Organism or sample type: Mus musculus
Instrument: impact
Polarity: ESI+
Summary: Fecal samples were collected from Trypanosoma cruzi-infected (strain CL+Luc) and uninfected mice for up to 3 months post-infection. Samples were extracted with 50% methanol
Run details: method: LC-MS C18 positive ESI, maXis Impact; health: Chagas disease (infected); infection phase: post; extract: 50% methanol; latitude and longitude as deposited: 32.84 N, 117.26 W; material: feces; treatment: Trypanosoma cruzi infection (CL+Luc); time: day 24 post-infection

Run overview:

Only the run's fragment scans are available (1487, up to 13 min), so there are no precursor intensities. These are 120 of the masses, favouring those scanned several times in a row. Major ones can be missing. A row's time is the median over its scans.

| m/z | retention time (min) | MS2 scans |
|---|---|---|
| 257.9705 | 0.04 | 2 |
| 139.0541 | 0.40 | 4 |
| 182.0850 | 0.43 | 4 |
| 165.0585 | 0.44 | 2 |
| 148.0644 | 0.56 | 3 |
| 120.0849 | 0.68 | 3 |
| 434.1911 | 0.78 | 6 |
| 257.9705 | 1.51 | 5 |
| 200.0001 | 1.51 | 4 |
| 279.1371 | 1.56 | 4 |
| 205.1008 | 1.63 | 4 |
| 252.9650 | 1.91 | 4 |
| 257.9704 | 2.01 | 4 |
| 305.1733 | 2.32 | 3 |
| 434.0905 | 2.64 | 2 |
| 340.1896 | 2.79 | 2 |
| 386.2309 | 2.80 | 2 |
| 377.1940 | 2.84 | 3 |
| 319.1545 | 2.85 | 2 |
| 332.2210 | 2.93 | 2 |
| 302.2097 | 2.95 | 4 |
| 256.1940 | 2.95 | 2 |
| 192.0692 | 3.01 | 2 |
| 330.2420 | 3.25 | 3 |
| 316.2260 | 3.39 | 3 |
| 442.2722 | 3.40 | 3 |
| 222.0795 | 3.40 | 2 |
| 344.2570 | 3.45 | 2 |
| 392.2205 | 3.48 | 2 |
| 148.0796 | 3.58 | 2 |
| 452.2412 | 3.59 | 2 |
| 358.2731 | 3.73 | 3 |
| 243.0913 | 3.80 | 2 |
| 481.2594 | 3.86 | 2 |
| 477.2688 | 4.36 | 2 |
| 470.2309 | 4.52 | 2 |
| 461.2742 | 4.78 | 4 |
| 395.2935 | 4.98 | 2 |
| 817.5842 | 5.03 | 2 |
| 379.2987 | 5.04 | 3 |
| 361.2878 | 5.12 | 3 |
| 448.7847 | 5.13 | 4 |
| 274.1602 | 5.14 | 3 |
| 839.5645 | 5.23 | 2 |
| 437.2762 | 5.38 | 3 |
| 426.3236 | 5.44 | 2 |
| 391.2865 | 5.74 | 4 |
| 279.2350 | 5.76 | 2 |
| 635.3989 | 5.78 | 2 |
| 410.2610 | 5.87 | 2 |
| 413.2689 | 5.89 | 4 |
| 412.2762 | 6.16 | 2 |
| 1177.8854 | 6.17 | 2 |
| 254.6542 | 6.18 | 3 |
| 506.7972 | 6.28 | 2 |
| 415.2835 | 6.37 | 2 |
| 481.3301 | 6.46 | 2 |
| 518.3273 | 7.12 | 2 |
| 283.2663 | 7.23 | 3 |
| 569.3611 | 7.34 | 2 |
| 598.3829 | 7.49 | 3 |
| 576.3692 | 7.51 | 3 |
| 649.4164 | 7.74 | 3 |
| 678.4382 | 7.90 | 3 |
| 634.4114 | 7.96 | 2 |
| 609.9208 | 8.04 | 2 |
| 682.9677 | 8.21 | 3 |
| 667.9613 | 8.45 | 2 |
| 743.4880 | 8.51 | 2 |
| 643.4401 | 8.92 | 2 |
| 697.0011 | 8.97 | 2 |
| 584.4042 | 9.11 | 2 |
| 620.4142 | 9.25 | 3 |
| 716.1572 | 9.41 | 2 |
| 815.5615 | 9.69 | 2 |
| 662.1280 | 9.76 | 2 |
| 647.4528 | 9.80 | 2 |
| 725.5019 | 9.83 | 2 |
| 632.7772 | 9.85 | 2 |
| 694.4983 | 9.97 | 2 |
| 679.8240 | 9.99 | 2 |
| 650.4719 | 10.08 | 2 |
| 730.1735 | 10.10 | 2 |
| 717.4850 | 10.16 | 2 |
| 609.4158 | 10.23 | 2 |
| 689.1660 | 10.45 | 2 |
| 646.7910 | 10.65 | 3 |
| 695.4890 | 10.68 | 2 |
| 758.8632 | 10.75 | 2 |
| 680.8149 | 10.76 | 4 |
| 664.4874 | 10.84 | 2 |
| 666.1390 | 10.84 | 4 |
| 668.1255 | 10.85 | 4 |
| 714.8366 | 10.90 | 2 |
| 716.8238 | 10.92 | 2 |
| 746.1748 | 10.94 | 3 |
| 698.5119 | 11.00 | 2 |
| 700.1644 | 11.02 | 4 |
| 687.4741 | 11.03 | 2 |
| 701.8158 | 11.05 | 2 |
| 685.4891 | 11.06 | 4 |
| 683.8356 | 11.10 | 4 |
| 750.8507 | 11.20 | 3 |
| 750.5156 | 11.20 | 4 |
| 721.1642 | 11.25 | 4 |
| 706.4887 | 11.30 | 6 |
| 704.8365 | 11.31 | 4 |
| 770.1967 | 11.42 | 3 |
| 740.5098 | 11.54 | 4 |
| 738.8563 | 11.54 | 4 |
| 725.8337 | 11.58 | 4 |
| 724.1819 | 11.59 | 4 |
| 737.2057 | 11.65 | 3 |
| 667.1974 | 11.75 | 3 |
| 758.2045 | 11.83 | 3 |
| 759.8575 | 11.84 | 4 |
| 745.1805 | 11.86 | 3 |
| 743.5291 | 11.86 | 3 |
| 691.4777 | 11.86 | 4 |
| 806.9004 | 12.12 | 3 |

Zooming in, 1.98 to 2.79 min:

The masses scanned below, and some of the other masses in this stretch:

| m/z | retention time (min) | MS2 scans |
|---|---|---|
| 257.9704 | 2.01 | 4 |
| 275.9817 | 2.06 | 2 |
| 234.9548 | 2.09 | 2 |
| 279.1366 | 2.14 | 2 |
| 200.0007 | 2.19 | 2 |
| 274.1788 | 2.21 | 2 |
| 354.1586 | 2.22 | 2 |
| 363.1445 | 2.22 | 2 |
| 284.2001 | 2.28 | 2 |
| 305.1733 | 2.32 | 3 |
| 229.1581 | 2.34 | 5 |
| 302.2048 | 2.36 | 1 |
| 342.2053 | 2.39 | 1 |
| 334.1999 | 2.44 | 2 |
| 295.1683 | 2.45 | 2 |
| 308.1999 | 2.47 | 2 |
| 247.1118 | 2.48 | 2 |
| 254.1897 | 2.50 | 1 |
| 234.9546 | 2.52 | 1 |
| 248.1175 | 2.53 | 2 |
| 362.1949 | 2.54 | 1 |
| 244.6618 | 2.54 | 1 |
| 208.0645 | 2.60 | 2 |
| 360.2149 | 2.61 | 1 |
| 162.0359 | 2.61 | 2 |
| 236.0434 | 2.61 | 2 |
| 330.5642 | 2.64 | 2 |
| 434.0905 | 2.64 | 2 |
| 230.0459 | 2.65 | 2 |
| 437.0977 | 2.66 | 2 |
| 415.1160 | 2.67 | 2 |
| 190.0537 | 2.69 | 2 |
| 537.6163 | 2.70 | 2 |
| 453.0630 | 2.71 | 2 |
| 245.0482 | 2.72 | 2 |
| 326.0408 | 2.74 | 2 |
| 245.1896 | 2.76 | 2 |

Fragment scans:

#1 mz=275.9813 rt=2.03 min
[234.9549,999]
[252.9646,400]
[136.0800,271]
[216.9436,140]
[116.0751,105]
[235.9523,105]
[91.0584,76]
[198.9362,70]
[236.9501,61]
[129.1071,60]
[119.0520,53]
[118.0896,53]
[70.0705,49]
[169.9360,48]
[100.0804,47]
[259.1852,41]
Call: Reads as inorganic or metal-containing ion.

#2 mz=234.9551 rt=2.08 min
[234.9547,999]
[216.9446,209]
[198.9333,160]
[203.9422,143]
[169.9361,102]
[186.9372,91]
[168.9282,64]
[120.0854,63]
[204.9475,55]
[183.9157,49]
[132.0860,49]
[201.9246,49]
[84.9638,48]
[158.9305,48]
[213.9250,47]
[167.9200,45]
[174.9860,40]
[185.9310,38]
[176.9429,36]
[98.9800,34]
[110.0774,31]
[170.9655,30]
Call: Reads as inorganic or metal-containing ion.

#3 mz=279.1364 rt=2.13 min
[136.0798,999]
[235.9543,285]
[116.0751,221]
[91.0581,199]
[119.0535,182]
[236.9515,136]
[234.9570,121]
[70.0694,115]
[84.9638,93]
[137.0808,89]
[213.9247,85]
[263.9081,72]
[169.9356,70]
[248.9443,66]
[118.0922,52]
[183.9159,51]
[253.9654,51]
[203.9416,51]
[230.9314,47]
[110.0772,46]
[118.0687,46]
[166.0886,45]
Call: Ion formula probably C14H19N2O4+. A better scan would help confirm this. Much of the strong signal is not assigned to this ion.

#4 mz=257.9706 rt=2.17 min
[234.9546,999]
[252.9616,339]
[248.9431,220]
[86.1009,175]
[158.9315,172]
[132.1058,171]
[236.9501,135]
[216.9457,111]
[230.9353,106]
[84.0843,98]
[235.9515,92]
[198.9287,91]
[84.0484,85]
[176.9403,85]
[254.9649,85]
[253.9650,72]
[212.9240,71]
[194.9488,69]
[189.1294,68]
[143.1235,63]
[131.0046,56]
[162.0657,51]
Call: Reads as inorganic or metal-containing ion.

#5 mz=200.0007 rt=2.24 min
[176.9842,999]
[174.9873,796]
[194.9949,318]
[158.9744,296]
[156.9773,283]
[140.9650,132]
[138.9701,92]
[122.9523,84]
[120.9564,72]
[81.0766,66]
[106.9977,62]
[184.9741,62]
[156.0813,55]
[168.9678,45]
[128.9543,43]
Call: Reads as inorganic or metal-containing ion.

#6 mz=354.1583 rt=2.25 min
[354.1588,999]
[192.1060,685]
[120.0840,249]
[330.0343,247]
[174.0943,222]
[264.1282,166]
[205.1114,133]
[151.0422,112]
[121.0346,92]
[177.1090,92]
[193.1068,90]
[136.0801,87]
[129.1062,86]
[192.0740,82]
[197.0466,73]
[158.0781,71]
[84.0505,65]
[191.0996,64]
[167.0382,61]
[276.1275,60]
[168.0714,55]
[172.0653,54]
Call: Precursor loses C6H10O5 to 192.1060, C6H12O6 to 174.0943.

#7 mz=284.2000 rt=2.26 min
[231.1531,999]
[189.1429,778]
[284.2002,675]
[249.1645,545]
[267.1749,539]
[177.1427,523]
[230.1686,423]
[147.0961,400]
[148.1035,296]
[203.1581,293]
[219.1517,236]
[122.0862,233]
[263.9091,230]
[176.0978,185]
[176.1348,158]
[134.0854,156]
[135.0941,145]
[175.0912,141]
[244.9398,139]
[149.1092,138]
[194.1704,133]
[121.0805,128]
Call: Precursor loses NH3 to 267.1749, 3 H2O to 230.1686.

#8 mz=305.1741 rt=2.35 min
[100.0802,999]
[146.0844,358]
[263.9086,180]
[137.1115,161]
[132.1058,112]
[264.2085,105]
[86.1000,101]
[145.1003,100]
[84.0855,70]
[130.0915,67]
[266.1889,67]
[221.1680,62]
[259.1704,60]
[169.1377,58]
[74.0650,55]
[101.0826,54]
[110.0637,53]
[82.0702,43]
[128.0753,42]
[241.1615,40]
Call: Ion formula probably C13H25N2O6+. A better scan would help confirm this. Much of the strong signal is not assigned to this ion.

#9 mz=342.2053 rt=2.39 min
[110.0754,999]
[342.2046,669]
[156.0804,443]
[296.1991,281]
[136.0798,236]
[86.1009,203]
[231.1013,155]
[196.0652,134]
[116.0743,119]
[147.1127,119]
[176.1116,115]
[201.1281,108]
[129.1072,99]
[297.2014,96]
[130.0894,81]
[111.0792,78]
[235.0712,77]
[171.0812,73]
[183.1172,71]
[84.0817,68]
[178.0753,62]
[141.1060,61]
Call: Precursor loses CH2O2 to 296.1991.

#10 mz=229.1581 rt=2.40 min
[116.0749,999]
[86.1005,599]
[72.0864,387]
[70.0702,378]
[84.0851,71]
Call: Ion formula probably C16H21O+. May be an in-source fragment. Much of the strong signal is not assigned to this ion.

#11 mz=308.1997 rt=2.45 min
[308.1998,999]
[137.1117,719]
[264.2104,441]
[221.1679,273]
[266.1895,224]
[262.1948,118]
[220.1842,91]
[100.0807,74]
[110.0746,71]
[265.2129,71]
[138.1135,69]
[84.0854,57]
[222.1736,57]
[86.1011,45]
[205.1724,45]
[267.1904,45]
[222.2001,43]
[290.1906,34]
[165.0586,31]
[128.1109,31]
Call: Ion formula probably C16H26N3O3+. A better scan would help confirm this.

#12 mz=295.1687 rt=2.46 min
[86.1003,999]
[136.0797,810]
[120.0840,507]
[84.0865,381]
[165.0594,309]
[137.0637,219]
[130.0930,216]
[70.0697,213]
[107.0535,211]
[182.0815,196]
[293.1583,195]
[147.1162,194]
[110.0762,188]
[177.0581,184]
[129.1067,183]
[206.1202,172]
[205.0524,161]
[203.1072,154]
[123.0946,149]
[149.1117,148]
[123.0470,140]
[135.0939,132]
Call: The ion is C15H23N2O4+. A better scan would help confirm this. Much of the strong signal is not assigned to this ion.

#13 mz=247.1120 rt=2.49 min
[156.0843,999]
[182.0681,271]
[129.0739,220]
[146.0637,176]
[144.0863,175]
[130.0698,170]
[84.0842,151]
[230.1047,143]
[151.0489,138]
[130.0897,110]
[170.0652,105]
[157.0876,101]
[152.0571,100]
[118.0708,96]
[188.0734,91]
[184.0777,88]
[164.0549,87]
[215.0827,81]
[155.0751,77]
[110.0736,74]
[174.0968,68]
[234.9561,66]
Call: Ion formula probably C10H19N2O3S+. This spectrum alone may not be enough to confirm it.
Possible structures for C10H18N2O3S [M+H]+ (probability): Prolyl-Methionine, CSCCC(NC(=O)C1CCCN1)C(=O)O, p=0.34; none of these, p=0.66
Annotated peaks: 129.0739 C7H13S+; 130.0698 C6H12NS+; 146.0637 C6H12NOS+; 156.0843 C8H14NS+; 164.0549 C9H10NS+; 170.0652 C8H12NOS+; 174.0968 C8H16NOS+

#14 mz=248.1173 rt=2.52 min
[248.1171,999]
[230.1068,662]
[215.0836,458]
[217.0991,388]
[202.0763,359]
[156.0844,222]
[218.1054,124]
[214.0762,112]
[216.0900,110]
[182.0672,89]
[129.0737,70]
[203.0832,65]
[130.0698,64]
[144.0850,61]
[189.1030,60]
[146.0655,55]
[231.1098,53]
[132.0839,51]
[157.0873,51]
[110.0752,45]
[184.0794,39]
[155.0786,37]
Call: Formula candidates: C10H19ClN3O2+ 0.14. Precursor loses H2O to 230.1068, CH4O to 216.0900, C2H6O to 202.0763.

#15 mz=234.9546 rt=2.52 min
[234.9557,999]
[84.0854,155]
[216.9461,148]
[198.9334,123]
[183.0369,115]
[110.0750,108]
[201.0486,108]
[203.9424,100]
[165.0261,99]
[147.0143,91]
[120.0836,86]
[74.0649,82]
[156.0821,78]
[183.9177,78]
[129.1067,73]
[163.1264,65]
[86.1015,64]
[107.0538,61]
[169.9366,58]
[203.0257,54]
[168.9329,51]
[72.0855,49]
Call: Reads as inorganic or metal-containing ion. A better scan would help confirm this.

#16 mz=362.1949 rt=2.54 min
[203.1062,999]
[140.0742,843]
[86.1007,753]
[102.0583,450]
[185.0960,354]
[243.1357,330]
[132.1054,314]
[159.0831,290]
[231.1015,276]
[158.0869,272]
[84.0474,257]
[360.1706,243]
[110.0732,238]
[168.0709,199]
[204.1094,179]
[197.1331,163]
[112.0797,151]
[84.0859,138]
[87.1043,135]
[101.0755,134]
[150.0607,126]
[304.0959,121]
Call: The ion is C15H28N3O7+. A better scan would help confirm this. Much of the strong signal is not assigned to this ion.

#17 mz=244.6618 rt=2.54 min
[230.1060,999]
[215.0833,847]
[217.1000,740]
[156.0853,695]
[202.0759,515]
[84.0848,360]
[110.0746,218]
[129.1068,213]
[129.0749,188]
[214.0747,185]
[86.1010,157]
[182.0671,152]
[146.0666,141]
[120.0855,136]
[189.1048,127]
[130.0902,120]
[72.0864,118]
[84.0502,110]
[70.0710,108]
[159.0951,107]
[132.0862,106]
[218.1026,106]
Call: No annotation.

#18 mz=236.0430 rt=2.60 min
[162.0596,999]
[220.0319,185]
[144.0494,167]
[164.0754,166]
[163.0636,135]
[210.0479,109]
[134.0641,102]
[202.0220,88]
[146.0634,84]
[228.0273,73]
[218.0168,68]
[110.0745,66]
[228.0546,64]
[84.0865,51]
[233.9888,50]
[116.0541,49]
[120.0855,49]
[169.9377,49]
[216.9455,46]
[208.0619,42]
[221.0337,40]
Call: Formula candidates: C8H14NO3S2+ 0.15.

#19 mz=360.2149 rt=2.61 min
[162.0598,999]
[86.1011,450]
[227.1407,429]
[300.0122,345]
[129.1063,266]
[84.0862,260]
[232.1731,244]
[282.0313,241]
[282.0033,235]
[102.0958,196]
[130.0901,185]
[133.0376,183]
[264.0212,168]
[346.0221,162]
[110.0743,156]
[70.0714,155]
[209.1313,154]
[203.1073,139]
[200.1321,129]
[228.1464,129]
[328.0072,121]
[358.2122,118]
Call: Ion formula probably C16H30N3O6+. A better scan would help confirm this. Much of the strong signal is not assigned to this ion.

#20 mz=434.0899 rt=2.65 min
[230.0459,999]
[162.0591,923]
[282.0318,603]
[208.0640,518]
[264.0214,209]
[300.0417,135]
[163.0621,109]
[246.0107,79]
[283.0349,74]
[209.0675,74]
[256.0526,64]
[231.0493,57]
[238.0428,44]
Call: Formula candidates: C15H20N3O10S+ 0.15.

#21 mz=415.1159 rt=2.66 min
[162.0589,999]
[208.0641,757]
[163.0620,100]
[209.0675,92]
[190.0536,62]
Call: The ion is C20H19N2O8+. Much of the strong signal is not assigned to this ion.

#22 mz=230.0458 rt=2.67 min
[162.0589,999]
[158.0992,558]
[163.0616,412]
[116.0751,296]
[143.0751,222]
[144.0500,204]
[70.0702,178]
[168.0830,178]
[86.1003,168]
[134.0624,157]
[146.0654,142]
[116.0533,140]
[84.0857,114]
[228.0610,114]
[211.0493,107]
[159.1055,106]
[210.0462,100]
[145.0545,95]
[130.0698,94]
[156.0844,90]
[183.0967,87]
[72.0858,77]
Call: Ion formula probably C7H13NNaO4S+. Another ion of the same compound would help confirm this.

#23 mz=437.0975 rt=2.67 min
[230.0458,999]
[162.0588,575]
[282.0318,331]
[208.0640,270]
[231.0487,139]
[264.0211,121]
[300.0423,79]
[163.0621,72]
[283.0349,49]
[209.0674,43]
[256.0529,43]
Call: Ion formula probably C20H18N2NaO8+.
Annotated peaks: 208.0640 C13H8N2O+•; 230.0458 C12H8NO4+

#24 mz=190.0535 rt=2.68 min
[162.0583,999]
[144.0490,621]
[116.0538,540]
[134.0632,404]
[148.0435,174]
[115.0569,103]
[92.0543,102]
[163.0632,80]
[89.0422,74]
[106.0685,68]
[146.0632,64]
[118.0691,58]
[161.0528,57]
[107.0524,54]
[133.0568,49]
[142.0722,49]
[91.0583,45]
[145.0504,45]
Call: Reads as metal adduct ion.

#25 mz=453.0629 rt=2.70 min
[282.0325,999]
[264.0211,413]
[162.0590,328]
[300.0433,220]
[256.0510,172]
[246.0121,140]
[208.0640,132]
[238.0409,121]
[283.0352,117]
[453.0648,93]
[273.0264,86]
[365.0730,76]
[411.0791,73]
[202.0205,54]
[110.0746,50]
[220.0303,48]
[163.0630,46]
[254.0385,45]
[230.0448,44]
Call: Formula candidates: C18H17N2O10S+ 0.21.

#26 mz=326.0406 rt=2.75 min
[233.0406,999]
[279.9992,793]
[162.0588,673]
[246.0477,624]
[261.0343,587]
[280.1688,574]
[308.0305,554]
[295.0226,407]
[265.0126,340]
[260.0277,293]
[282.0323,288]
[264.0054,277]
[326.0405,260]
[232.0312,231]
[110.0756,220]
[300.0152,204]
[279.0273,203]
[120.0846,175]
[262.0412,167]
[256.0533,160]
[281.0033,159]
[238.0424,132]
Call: Likely Urothion, CSc1c(C(O)CO)sc2nc3nc(N)[nH]c(=O)c3nc12 (C11H11N5O3S2, [M+H]+).

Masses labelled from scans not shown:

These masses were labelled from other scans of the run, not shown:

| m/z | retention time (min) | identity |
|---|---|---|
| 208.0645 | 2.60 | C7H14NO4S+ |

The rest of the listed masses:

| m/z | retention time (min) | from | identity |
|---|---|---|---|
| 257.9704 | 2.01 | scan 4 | probably an inorganic or metal-containing ion |
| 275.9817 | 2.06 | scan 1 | probably an inorganic or metal-containing ion |
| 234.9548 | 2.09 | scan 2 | probably an inorganic or metal-containing ion |
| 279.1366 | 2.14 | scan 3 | tentatively C14H19N2O4+ (the spectrum may be mixed) |
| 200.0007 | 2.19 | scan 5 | probably an inorganic or metal-containing ion |
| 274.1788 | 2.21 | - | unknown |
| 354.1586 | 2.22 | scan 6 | unknown |
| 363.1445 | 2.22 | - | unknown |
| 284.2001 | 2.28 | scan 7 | unknown |
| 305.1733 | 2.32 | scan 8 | tentatively C13H25N2O6+ (the spectrum may be mixed) |
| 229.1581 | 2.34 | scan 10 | tentatively C16H21O+ (the spectrum may be mixed) |
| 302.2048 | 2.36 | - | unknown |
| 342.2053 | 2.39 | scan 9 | unknown |
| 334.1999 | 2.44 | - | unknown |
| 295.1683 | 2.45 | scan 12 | probably C15H23N2O4+ (the spectrum may be mixed) |
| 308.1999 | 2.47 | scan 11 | tentatively C16H26N3O3+ |
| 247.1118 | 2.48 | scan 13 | tentatively C10H19N2O3S+ |
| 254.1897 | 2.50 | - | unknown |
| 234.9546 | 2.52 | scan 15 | probably an inorganic or metal-containing ion |
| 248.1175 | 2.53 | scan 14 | unknown |
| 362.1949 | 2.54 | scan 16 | probably C15H28N3O7+ (the spectrum may be mixed) |
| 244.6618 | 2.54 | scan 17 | unknown |
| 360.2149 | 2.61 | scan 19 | tentatively C16H30N3O6+ (the spectrum may be mixed) |
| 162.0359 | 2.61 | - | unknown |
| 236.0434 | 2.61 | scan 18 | unknown |
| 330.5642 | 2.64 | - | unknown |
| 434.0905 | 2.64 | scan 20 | unknown |
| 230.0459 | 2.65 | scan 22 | tentatively C7H13NNaO4S+ |
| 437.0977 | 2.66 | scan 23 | tentatively C20H18N2NaO8+ |
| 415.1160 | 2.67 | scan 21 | probably C20H19N2O8+ (the spectrum may be mixed) |
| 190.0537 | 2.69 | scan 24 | probably a metal adduct ion |
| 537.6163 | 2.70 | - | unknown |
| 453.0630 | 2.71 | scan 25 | unknown |
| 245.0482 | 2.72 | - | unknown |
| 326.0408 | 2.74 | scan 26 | likely Urothion, C11H11N5O3S2 [M+H]+ |
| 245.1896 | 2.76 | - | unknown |